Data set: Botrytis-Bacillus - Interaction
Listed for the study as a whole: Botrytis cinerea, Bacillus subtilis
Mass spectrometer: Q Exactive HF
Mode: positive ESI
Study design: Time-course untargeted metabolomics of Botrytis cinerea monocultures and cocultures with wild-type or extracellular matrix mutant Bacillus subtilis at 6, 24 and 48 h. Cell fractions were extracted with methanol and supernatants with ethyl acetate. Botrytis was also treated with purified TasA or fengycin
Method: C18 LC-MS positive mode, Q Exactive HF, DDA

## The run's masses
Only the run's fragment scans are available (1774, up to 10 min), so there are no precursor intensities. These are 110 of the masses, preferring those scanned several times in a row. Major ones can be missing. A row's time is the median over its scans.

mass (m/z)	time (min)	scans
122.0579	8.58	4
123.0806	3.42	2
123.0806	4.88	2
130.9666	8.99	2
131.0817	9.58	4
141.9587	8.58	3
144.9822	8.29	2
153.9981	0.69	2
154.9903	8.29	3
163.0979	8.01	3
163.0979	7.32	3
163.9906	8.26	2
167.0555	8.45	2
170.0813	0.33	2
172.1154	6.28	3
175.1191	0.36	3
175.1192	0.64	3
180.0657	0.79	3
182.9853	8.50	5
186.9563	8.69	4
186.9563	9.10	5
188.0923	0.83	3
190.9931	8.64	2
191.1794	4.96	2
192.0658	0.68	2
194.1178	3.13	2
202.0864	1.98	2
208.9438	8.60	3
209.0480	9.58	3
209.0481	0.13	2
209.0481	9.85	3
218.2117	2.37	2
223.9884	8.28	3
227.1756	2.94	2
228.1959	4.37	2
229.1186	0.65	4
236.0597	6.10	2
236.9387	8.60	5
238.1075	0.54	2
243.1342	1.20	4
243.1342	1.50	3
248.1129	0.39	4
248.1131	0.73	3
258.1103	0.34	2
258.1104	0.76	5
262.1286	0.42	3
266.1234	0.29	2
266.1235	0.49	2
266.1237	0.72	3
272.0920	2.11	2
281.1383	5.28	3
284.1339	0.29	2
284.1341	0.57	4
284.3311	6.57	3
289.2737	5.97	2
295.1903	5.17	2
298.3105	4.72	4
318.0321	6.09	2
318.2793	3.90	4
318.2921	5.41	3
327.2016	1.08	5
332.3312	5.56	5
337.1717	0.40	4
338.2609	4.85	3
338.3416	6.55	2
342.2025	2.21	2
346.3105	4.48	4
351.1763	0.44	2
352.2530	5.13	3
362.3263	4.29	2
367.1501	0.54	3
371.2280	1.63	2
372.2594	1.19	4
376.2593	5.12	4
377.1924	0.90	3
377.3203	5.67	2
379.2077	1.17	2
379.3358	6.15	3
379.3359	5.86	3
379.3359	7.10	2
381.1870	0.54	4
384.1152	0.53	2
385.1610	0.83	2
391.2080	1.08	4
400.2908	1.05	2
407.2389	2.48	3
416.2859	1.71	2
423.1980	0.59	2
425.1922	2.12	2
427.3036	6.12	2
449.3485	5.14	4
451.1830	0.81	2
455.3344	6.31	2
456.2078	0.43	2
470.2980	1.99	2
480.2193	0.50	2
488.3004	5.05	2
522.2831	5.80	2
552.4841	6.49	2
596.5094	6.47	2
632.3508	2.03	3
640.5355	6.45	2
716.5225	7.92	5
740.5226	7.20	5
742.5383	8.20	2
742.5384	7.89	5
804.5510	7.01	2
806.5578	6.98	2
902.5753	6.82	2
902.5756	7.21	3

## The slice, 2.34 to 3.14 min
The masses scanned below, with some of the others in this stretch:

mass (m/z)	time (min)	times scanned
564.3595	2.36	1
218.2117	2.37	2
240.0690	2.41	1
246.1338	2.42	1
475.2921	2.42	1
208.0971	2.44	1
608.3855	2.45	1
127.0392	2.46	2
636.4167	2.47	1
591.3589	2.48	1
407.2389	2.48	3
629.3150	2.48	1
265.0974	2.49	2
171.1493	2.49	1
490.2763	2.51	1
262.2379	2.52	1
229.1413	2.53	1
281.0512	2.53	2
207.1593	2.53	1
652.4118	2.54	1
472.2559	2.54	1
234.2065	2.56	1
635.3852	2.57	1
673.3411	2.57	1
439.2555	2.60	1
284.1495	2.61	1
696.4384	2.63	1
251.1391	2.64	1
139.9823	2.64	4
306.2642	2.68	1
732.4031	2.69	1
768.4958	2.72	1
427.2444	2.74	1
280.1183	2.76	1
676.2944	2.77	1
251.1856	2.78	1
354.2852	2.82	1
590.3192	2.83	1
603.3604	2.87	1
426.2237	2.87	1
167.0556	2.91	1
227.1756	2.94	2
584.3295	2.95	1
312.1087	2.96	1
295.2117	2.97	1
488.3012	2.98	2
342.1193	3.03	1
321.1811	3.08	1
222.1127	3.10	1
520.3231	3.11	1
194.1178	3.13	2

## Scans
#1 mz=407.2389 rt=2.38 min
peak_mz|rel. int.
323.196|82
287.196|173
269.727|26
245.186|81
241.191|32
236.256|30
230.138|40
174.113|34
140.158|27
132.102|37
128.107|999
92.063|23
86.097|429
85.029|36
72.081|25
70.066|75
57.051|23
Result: Low-mass fragments fit 128.107 C7H14NO+, 86.097 C5H12N+, 70.066 C4H8N+. Commonly read as 86.097 (leucine or isoleucine immonium), though other structures fit. Formula candidates: C18H35N2O8+, score 0.50.

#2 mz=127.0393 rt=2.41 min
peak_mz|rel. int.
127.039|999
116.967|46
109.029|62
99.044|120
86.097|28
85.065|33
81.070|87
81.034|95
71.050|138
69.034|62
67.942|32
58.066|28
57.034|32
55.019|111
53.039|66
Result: Mass differences fit H2O to 109.029, CO to 99.044, CH2O2 to 81.034, C2H2O3 to 53.039. Low-mass fragments fit 109.029 C6H5O2+, 99.044 C5H7O2+, 81.034 C5H5O+, 71.050 C4H7O+, 69.034 C4H5O+.

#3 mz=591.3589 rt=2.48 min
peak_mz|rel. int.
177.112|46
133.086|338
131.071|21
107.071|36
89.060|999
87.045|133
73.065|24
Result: Tentative: HO-PEG13-OH (C26H54O14, [M+H]+), OCCOCCOCCOCCOCCOCCOCCOCCOCCOCCOCCOCCOCCO, or a close isomer.
Peak assignments:
- 177.112 = C8H17O4+
- 133.086 = C6H13O3+
- 131.071 = C6H11O3+
- 89.060 = C4H9O2+
- 87.045 = C4H7O2+

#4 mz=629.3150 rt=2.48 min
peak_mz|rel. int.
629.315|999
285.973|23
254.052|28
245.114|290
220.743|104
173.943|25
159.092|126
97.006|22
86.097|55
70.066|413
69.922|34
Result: Appears at about the same time as scan 3, and the two masses fit one molecule, C26H54O14, as [M+H]+ there and [M+K]+ here. Without that clue: Low-mass fragments fit 159.092 C10H11N2+, 86.097 C5H12N+, 70.066 C4H8N+. Commonly read as 159.092 (tryptophan immonium), 70.066 (proline immonium), though other structures fit.

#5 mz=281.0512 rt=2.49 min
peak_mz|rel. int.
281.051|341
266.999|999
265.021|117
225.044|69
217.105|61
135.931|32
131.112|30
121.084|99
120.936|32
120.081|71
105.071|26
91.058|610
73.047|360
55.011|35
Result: Likely siloxane background ion. Estimated probability 0.95.

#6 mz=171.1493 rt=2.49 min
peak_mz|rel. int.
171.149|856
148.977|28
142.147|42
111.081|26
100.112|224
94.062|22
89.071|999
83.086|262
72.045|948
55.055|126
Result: Likely formula C9H18N2O ([M+H]+, ion C9H19N2O+). Estimated probability 0.89.
Possible structures for C9H18N2O [M+H]+ (probability):
- 3-Cyclohexyl-1,1-dimethylurea, CN(C)C(=O)NC1CCCCC1: 0.28
- none of these: 0.72
Peak assignments:
- 171.149 = C9H19N2O+ precursor
- 100.112 = C6H14N+
- 89.071 = C3H9N2O+
- 83.086 = C6H11+
- 72.045 = C3H6NO+
- 55.055 = C4H7+

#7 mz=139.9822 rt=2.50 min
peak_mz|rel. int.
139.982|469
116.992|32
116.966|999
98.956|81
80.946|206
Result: Likely inorganic or metal-containing ion. Estimated probability 0.65.

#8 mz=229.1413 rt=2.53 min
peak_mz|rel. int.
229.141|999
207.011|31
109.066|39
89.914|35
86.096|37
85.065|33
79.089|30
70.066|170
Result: Low-mass fragments fit 86.096 C5H12N+, 70.066 C4H8N+. Commonly read as 86.096 (leucine or isoleucine immonium), 70.066 (proline immonium), though other structures fit.

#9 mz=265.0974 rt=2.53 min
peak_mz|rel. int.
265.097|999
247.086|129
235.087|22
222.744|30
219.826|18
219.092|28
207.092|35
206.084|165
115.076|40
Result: [M+H]+ of C16H12N2O2, probably Perlolyrine, OCc1ccc(-c2nccc3c2[nH]c2ccccc23)o1. Estimated probability 0.71.
Possible structures for C16H12N2O2 [M+H]+ (probability):
- Perlolyrine, OCc1ccc(-c2nccc3c2[nH]c2ccccc23)o1: 0.71
- none of these: 0.29
Peak assignments:
- 265.097 = C16H13N2O2+ precursor
- 247.086 = C16H11N2O+
- 235.087 = C15H11N2O+
- 219.092 = C15H11N2+
- 207.092 = C14H11N2+
- 206.084 = C14H10N2+•

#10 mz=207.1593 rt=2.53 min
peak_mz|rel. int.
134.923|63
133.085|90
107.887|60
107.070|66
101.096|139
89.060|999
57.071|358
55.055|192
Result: C10H22O4, seen as [M+H]+; assigned to Triethylene glycol monobutyl ether, CCCCOCCOCCOCCO. Estimated probability 0.91.
Possible structures for C10H22O4 [M+H]+ (probability):
- Triethylene glycol monobutyl ether, CCCCOCCOCCOCCO: 0.91
- none of these: 0.09
Peak assignments:
- 133.085 = C6H13O3+ (*CCOCCOCCO)
- 107.070 = C4H11O3+ (*OCCOCCO)
- 101.096 = C6H13O+ (*CCOCCCC)
- 89.060 = C4H9O2+ (*CCOCCO)
- 57.071 = C4H9+ (*CCCC)
- 55.055 = C4H7+

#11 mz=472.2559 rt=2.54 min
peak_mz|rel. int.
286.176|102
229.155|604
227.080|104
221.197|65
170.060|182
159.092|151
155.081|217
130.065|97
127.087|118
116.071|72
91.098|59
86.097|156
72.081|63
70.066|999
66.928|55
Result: Likely formula C24H33N5O5 ([M+H]+, ion C24H34N5O5+). A better scan would help confirm this. Estimated probability 0.79.
Possible structures for C24H33N5O5 [M+H]+ (probability):
- CC(C)CC(N)C(=O)N1CCCC1C(=O)NC(Cc1c[nH]c2ccccc12)C(=O)NCC(=O)O (in silico): 0.08
- CCC(C)C(N)C(=O)N1CCCC1C(=O)NC(Cc1c[nH]c2ccccc12)C(=O)NCC(=O)O (in silico): 0.03
- none of these: 0.89
Peak assignments:
- 229.155 = C11H21N2O3+
- 221.197 = C9H25N4O2+
- 170.060 = C11H8NO+
- 159.092 = C10H11N2+
- 155.081 = C7H11N2O2+
- 130.065 = C9H8N+
- 127.087 = C6H11N2O+
- 116.071 = C5H10NO2+
- 86.097 = C5H12N+
- 72.081 = C4H10N+
- 70.066 = C4H8N+

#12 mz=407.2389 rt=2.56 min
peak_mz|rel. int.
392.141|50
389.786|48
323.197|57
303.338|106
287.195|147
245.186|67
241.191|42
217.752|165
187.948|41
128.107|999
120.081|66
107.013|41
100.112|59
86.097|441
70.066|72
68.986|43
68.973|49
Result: Formula candidates: C18H35N2O8+, score 0.63. Under C18H35N2O8+: fragment formulas: 323.197 C17H27N2O4+, 245.186 C12H25N2O3+, 241.191 C13H25N2O2+, 128.107 C7H14NO+, 120.081 C8H10N+, 100.112 C6H14N+, 86.097 C5H12N+, 70.066 C4H8N+.

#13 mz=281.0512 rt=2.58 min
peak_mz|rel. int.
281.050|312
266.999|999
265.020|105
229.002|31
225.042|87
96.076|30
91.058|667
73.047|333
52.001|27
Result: Likely siloxane background ion. Estimated probability 0.95.

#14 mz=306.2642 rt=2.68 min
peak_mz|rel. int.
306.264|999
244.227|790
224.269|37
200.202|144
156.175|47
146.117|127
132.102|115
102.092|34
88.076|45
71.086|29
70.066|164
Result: [M+H]+ of C16H35NO4; best candidate, uncertain: 2-[2-[2-(2-hydroxyethoxy)ethyl-octylamino]ethoxy]ethanol, CCCCCCCCN(CCOCCO)CCOCCO. Estimated probability 0.58.
Possible structures for C16H35NO4 [M+H]+ (probability):
- 2-[2-[2-(2-hydroxyethoxy)ethyl-octylamino]ethoxy]ethanol, CCCCCCCCN(CCOCCO)CCOCCO: 0.58
- none of these: 0.42
Peak assignments:
- 306.264 = C16H36NO4+ precursor
- 244.227 = C14H30NO2+
- 200.202 = C12H26NO+
- 156.175 = C10H22N+
- 146.117 = C7H16NO2+
- 132.102 = C6H14NO2+
- 102.092 = C5H12NO+
- 88.076 = C4H10NO+
- 70.066 = C4H8N+

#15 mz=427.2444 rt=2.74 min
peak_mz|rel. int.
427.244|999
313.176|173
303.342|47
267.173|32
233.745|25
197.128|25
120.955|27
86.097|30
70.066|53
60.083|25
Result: Low-mass fragments fit 86.097 C5H12N+, 70.066 C4H8N+. Commonly read as 86.097 (leucine or isoleucine immonium), 70.066 (proline immonium), though other structures fit. Formula candidates: C21H35N2O7+, score 0.15.

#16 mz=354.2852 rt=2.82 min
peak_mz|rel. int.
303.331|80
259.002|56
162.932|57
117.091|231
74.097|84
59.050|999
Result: Tentative composition C17H40NO6+. Estimated probability 0.71.
Peak assignments:
- 117.091 = C6H13O2+
- 74.097 = C4H12N+
- 59.050 = C3H7O+

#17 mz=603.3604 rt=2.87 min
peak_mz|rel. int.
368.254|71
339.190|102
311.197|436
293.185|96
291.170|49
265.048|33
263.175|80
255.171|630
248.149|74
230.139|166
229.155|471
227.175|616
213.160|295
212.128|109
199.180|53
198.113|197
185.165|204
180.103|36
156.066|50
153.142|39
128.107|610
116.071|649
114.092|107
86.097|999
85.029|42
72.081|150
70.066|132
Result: Low-mass fragments fit 128.107 C7H14NO+, 116.071 C5H10NO2+, 114.092 C6H12NO+, 86.097 C5H12N+, 72.081 C4H10N+, 70.066 C4H8N+. Commonly read as 86.097 (leucine or isoleucine immonium), though other structures fit.

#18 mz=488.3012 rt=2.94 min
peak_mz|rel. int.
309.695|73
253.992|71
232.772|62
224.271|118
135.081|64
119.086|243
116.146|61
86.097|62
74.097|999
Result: Low-mass fragments fit 119.086 C9H11+, 86.097 C5H12N+, 74.097 C4H12N+.

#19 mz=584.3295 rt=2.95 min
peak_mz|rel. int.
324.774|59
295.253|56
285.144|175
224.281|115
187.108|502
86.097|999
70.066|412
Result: Low-mass fragments fit 86.097 C5H12N+, 70.066 C4H8N+. Commonly read as 86.097 (leucine or isoleucine immonium), 70.066 (proline immonium), though other structures fit.

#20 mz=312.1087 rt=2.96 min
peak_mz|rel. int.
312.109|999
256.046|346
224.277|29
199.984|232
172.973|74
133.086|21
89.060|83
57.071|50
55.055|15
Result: Tentative composition C14H18NO7+. Another ion of the same compound would help confirm this. Estimated probability 0.53.
Peak assignments:
- 312.109 = C14H18NO7+ precursor
- 256.046 = C10H10NO7+
- 133.086 = C6H13O3+
- 89.060 = C4H9O2+
- 57.071 = C4H9+
- 55.055 = C4H7+

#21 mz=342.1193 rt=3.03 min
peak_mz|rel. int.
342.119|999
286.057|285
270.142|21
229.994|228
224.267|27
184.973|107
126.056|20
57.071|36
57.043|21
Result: Mass differences fit C4H8 to 286.057. Low-mass fragments fit 126.056 C6H8NO2+. Formula candidates: C16H24NO3S2+, score 0.41.

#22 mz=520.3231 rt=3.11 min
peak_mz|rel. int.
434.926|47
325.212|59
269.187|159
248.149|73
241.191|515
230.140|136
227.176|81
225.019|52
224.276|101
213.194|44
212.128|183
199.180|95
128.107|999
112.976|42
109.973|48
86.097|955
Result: Low-mass fragments fit 128.107 C7H14NO+, 86.097 C5H12N+. Commonly read as 86.097 (leucine or isoleucine immonium), though other structures fit.

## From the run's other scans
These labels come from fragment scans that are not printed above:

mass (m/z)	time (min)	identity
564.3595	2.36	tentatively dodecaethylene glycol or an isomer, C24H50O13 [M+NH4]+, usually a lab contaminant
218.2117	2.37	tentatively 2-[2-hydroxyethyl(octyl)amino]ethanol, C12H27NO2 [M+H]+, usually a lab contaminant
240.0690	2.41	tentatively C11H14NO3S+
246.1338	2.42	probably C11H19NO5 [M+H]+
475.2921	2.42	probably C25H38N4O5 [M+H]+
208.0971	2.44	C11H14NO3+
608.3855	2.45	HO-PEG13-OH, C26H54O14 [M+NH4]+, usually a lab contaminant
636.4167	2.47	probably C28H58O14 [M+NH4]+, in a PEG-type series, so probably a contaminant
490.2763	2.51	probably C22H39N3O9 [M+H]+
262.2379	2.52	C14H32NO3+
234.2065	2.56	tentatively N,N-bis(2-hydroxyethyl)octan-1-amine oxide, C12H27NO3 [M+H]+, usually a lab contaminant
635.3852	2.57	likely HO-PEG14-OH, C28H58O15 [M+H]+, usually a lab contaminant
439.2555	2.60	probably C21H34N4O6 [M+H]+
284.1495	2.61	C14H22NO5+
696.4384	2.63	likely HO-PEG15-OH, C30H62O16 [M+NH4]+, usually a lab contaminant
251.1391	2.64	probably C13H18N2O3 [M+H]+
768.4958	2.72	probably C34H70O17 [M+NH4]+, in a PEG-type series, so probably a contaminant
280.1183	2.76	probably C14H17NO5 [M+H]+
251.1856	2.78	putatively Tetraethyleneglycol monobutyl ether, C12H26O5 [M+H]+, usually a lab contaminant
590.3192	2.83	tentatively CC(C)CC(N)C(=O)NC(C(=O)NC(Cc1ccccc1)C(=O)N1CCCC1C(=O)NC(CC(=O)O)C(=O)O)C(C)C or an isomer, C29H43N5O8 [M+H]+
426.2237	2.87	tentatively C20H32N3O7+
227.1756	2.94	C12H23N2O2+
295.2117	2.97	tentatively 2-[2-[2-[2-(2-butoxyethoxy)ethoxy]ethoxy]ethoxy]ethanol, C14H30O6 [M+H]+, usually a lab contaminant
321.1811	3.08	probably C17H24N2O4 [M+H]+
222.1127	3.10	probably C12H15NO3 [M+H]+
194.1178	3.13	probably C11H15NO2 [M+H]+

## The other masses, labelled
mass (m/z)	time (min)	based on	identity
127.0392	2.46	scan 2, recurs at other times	unknown (perhaps background, or a peak's tail)
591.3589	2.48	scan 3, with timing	probably [M+H]+ of the molecule that gives 608.3855 (HO-PEG13-OH), usually a lab contaminant
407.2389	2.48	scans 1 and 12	unknown
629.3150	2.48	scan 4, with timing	probably [M+K]+ of the molecule that gives 608.3855 (HO-PEG13-OH), usually a lab contaminant
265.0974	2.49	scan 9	likely Perlolyrine, C16H12N2O2 [M+H]+
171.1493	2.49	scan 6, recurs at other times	probably C9H18N2O [M+H]+ (perhaps background, or a peak's tail)
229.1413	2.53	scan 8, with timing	probably [M+Na]+ of the molecule that gives 207.1593 (Triethylene glycol monobutyl ether), usually a lab contaminant
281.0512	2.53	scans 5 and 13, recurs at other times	probably a siloxane background ion (perhaps background, or a peak's tail)
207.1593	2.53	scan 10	Triethylene glycol monobutyl ether, C10H22O4 [M+H]+, usually a lab contaminant
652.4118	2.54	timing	probably [M+NH4]+ of the molecule that gives 635.3852 (likely HO-PEG14-OH), usually a lab contaminant
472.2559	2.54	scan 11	probably C24H33N5O5 [M+H]+
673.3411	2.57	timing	probably [M+K]+ of the molecule that gives 635.3852 (likely HO-PEG14-OH), usually a lab contaminant
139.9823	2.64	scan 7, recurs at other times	probably an inorganic or metal-containing ion (perhaps background, or a peak's tail)
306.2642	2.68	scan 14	tentatively 2-[2-[2-(2-hydroxyethoxy)ethyl-octylamino]ethoxy]ethanol, C16H35NO4 [M+H]+, usually a lab contaminant
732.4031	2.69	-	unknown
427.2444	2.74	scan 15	unknown
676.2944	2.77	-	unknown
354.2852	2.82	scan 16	tentatively C17H40NO6+
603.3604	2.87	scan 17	unknown
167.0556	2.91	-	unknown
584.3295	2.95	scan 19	unknown
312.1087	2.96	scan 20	tentatively C14H18NO7+
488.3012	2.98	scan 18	unknown
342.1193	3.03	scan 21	unknown
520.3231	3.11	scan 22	unknown

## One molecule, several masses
- At 2.45 min, 3 masses probably come from one molecule, HO-PEG13-OH (C26H54O14), usually a lab contaminant: 608.3855 [M+NH4]+, 591.3589 [M+H]+ and 629.3150 [M+K]+.
- At 2.53 min, 2 masses probably come from one molecule, Triethylene glycol monobutyl ether (C10H22O4), usually a lab contaminant: 207.1593 [M+H]+ and 229.1413 [M+Na]+.
- At 2.57 min, 3 masses probably come from one molecule, likely HO-PEG14-OH (C28H58O15), usually a lab contaminant: 635.3852 [M+H]+, 652.4118 [M+NH4]+ and 673.3411 [M+K]+.